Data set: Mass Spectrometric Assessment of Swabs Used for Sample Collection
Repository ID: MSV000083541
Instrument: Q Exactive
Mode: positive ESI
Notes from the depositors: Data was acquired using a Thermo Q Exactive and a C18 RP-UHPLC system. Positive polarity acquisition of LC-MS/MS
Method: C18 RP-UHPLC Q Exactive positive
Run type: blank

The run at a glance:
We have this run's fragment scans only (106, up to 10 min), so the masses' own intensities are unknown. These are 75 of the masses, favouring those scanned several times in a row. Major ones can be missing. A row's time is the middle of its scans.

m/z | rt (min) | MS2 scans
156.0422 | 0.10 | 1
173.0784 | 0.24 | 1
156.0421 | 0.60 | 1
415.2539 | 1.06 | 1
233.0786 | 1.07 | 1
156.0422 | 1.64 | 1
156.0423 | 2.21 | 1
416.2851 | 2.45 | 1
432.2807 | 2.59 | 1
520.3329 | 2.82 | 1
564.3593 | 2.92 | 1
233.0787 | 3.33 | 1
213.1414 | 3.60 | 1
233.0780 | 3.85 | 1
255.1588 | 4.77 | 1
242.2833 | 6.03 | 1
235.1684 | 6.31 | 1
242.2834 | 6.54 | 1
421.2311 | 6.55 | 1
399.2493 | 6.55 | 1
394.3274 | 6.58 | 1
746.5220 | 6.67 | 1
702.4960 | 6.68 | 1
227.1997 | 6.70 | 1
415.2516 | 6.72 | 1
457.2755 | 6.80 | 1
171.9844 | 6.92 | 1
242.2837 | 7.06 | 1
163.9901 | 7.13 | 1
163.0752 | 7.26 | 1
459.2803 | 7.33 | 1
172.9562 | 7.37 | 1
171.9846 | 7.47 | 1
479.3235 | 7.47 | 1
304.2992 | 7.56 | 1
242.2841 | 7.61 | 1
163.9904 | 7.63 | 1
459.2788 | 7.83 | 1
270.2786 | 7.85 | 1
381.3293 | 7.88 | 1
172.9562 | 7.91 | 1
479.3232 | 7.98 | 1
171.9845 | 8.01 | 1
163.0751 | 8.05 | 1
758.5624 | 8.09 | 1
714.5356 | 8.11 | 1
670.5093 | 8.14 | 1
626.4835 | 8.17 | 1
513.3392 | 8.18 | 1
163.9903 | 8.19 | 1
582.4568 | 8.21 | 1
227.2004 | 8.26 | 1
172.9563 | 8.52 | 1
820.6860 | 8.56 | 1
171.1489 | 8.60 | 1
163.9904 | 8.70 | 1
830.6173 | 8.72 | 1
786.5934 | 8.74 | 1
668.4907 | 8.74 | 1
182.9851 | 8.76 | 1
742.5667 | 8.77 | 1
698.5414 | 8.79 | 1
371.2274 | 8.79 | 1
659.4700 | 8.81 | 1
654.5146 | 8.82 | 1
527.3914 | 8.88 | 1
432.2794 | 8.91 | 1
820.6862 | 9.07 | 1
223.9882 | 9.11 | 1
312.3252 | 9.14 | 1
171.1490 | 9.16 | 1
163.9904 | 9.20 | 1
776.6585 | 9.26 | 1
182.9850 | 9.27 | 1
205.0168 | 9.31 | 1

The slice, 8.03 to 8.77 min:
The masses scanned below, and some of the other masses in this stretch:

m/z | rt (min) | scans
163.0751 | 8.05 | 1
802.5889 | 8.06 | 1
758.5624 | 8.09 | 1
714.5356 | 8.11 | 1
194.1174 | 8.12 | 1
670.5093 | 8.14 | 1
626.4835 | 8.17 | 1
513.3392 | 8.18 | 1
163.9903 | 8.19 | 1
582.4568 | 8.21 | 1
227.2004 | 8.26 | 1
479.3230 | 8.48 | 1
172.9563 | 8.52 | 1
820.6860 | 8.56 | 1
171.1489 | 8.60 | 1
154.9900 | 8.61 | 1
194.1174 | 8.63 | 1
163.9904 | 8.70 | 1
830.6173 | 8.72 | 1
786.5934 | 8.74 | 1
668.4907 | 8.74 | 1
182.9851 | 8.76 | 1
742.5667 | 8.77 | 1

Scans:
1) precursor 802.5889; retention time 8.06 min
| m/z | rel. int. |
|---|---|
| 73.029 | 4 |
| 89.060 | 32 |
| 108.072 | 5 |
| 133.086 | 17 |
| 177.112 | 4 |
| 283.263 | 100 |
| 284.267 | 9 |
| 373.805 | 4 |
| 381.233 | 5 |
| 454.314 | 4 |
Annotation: [M+NH4]+ of C40H80O14; probably CCCCCCCCCCCCCCCC(=O)OCCOCCOCCOCCOCCOCCOCCOCCOCCOCCOCCOCCO or a near isomer. (p = 0.72).
Peak formulas, by exact mass:
- 73.029: C3H5O2+
- 89.060: C4H9O2+
- 133.086: C6H13O3+
- 177.112: C8H17O4+
- 283.263: C18H35O2+

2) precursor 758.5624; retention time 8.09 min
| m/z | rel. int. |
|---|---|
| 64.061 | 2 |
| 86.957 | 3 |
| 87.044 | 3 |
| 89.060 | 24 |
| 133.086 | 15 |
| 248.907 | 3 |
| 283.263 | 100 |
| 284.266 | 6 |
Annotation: [M+NH4]+ of C38H76O13; probably CCCCCCCCCCCCCCCC(=O)OCCOCCOCCOCCOCCOCCOCCOCCOCCOCCOCCO or a near isomer. (p = 0.71).
Peak formulas, by exact mass:
- 89.060: C4H9O2+
- 133.086: C6H13O3+
- 283.263: C18H35O2+

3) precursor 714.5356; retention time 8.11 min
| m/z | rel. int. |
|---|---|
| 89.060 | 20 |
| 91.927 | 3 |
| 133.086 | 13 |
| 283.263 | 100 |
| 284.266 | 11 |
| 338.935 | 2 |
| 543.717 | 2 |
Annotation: [M+NH4]+ of C36H72O12; probably CCCCCCCCCCCCCCCC(=O)OCCOCCOCCOCCOCCOCCOCCOCCOCCOCCO or a near isomer. (p = 0.73).
Peak formulas, by exact mass:
- 89.060: C4H9O2+
- 133.086: C6H13O3+
- 283.263: C18H35O2+

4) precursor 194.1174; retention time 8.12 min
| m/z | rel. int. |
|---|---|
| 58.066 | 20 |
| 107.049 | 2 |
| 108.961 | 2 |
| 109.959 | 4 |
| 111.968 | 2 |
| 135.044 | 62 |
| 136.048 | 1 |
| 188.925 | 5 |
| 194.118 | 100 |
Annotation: [M]+ of C11H16NO2; best candidate, uncertain: (4-carboxyphenyl)methyl-trimethylazanium, C[N+](C)(C)Cc1ccc(C(=O)O)cc1. (p = 0.57).
Ranked candidates for C11H16NO2 [M]+:
- (4-carboxyphenyl)methyl-trimethylazanium, C[N+](C)(C)Cc1ccc(C(=O)O)cc1 (0.57)
- (3-carboxyphenyl)methyl-trimethylazanium, C[N+](C)(C)Cc1cccc(C(=O)O)c1 (0.06)
- none of these (0.37)
Peak formulas, by exact mass:
- 58.066: C3H8N+
- 135.044: C8H7O2+ (loss of C3H9N)
- 194.118: C11H16NO2+ precursor

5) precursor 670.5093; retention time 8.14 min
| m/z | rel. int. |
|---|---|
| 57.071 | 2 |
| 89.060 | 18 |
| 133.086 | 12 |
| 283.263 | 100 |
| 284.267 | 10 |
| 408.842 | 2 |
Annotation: [M+NH4]+ of C34H68O11; probably CCCCCCCCCCCCCCCC(=O)OCCOCCOCCOCCOCCOCCOCCOCCOCCO or a near isomer. (p = 0.70).
Peak formulas, by exact mass:
- 89.060: C4H9O2+
- 133.086: C6H13O3+
- 283.263: C18H35O2+

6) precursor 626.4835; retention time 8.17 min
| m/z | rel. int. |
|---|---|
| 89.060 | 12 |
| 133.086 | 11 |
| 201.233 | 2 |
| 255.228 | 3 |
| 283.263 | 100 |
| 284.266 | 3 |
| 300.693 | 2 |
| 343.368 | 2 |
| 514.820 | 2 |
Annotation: [M+NH4]+ of C32H64O10; probably CCCCCCCCCCCCCCCC(=O)OCCOCCOCCOCCOCCOCCOCCOCCO or a near isomer. (p = 0.78).
Peak formulas, by exact mass:
- 89.060: C4H9O2+
- 133.086: C6H13O3+
- 283.263: C18H35O2+

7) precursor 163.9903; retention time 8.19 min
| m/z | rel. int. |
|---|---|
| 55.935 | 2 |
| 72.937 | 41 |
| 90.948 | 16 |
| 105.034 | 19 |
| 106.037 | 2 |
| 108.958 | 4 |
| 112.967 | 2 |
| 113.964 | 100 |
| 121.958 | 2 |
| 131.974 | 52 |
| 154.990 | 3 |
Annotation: Reads as inorganic or metal-containing ion. (p = 0.80)

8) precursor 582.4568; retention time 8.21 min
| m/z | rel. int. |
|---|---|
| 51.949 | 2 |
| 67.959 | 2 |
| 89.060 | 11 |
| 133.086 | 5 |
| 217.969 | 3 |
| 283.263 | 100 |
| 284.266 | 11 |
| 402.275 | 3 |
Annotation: [M+NH4]+ of C30H60O9; probably CCCCCCCCCCCCCCCC(=O)OCCOCCOCCOCCOCCOCCOCCO or a near isomer. (p = 0.74).
Peak formulas, by exact mass:
- 89.060: C4H9O2+
- 133.086: C6H13O3+
- 283.263: C18H35O2+

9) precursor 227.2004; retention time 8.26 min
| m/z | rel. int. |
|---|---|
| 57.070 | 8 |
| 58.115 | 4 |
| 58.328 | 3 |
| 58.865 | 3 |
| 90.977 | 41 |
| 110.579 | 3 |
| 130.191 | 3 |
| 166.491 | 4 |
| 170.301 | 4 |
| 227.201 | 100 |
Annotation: Ion formula probably C14H27O2+. A better scan would help confirm this.

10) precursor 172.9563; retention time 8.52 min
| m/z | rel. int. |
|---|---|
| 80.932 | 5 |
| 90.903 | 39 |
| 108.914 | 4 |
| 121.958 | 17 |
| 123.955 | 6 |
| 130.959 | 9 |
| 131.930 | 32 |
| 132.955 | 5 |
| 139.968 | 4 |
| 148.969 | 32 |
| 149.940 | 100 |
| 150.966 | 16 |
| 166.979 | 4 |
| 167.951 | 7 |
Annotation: Reads as inorganic or metal-containing ion. (p = 0.80)

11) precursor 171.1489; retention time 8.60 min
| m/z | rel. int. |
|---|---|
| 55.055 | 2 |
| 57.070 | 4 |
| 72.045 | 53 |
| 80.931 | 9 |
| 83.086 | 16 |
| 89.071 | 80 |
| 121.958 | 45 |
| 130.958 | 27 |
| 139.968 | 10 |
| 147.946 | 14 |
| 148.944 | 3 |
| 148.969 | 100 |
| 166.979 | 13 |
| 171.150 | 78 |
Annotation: Likely formula C9H18N2O ([M+H]+, ion C9H19N2O+).

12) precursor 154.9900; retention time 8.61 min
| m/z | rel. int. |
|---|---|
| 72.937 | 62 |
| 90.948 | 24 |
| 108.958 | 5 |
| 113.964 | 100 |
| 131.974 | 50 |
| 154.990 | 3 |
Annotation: Reads as inorganic or metal-containing ion. (p = 0.80)

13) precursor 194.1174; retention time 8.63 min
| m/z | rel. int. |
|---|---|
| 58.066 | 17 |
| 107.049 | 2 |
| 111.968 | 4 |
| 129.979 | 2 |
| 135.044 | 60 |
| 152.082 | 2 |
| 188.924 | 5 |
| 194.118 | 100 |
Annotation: [M]+ of C11H16NO2; best candidate, uncertain: (4-carboxyphenyl)methyl-trimethylazanium, C[N+](C)(C)Cc1ccc(C(=O)O)cc1. (p = 0.57).
Ranked candidates for C11H16NO2 [M]+:
- (4-carboxyphenyl)methyl-trimethylazanium, C[N+](C)(C)Cc1ccc(C(=O)O)cc1 (0.57)
- (3-carboxyphenyl)methyl-trimethylazanium, C[N+](C)(C)Cc1cccc(C(=O)O)c1 (0.06)
- none of these (0.37)
Peak formulas, by exact mass:
- 58.066: C3H8N+
- 107.049: C7H7O+ (loss of C4H9NO)
- 135.044: C8H7O2+ (loss of C3H9N)
- 194.118: C11H16NO2+ precursor

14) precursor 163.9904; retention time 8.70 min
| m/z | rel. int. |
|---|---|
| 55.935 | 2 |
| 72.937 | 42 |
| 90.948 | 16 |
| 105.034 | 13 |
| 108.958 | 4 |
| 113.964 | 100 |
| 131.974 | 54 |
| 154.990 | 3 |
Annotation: Reads as inorganic or metal-containing ion. (p = 0.80)

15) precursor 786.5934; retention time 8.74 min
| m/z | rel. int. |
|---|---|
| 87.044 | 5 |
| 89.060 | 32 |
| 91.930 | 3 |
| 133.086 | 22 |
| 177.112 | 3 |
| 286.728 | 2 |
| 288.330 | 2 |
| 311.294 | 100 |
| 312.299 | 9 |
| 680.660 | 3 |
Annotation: Tentatively CCCCCCCCCCCCCCCCCC(=O)OCCOCCOCCOCCOCCOCCOCCOCCOCCOCCOCCO or a related isomer (C40H80O13, [M+NH4]+). (p = 0.68).
Peak formulas, by exact mass:
- 87.044: C4H7O2+
- 89.060: C4H9O2+
- 133.086: C6H13O3+
- 311.294: C20H39O2+

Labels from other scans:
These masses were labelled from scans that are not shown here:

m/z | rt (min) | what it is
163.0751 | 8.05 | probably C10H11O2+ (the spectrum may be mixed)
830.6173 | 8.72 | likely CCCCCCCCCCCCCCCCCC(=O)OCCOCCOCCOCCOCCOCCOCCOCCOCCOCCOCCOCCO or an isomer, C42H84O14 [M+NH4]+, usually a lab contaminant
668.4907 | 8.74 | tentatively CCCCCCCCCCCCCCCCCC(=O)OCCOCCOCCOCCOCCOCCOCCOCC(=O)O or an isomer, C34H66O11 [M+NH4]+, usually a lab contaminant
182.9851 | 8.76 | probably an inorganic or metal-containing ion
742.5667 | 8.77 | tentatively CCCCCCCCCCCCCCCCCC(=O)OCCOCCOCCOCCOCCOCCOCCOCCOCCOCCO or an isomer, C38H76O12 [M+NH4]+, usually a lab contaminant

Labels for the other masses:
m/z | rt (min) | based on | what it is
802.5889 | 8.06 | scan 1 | likely CCCCCCCCCCCCCCCC(=O)OCCOCCOCCOCCOCCOCCOCCOCCOCCOCCOCCOCCO or an isomer, C40H80O14 [M+NH4]+, usually a lab contaminant
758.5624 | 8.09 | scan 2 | likely CCCCCCCCCCCCCCCC(=O)OCCOCCOCCOCCOCCOCCOCCOCCOCCOCCOCCO or an isomer, C38H76O13 [M+NH4]+, usually a lab contaminant
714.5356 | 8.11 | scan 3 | likely CCCCCCCCCCCCCCCC(=O)OCCOCCOCCOCCOCCOCCOCCOCCOCCOCCO or an isomer, C36H72O12 [M+NH4]+, usually a lab contaminant
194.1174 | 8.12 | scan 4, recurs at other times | tentatively (4-carboxyphenyl)methyl-trimethylazanium, C11H16NO2 [M]+, usually a lab contaminant (perhaps background, or a peak's tail)
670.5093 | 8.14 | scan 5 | likely CCCCCCCCCCCCCCCC(=O)OCCOCCOCCOCCOCCOCCOCCOCCOCCO or an isomer, C34H68O11 [M+NH4]+, usually a lab contaminant
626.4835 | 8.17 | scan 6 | likely CCCCCCCCCCCCCCCC(=O)OCCOCCOCCOCCOCCOCCOCCOCCO or an isomer, C32H64O10 [M+NH4]+, usually a lab contaminant
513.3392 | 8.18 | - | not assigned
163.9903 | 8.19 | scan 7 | probably an inorganic or metal-containing ion
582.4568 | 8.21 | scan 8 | likely CCCCCCCCCCCCCCCC(=O)OCCOCCOCCOCCOCCOCCOCCO or an isomer, C30H60O9 [M+NH4]+, usually a lab contaminant
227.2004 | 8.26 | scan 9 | tentatively C14H27O2+
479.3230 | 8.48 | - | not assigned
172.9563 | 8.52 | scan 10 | probably an inorganic or metal-containing ion
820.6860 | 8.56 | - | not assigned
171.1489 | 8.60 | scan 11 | probably C9H18N2O [M+H]+
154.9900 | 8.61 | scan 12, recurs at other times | probably an inorganic or metal-containing ion (perhaps background, or a peak's tail)
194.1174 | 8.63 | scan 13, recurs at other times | tentatively (4-carboxyphenyl)methyl-trimethylazanium, C11H16NO2 [M]+, usually a lab contaminant (perhaps background, or a peak's tail)
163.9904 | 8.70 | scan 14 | probably an inorganic or metal-containing ion
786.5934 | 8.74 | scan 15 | tentatively CCCCCCCCCCCCCCCCCC(=O)OCCOCCOCCOCCOCCOCCOCCOCCOCCOCCOCCO or an isomer, C40H80O13 [M+NH4]+, usually a lab contaminant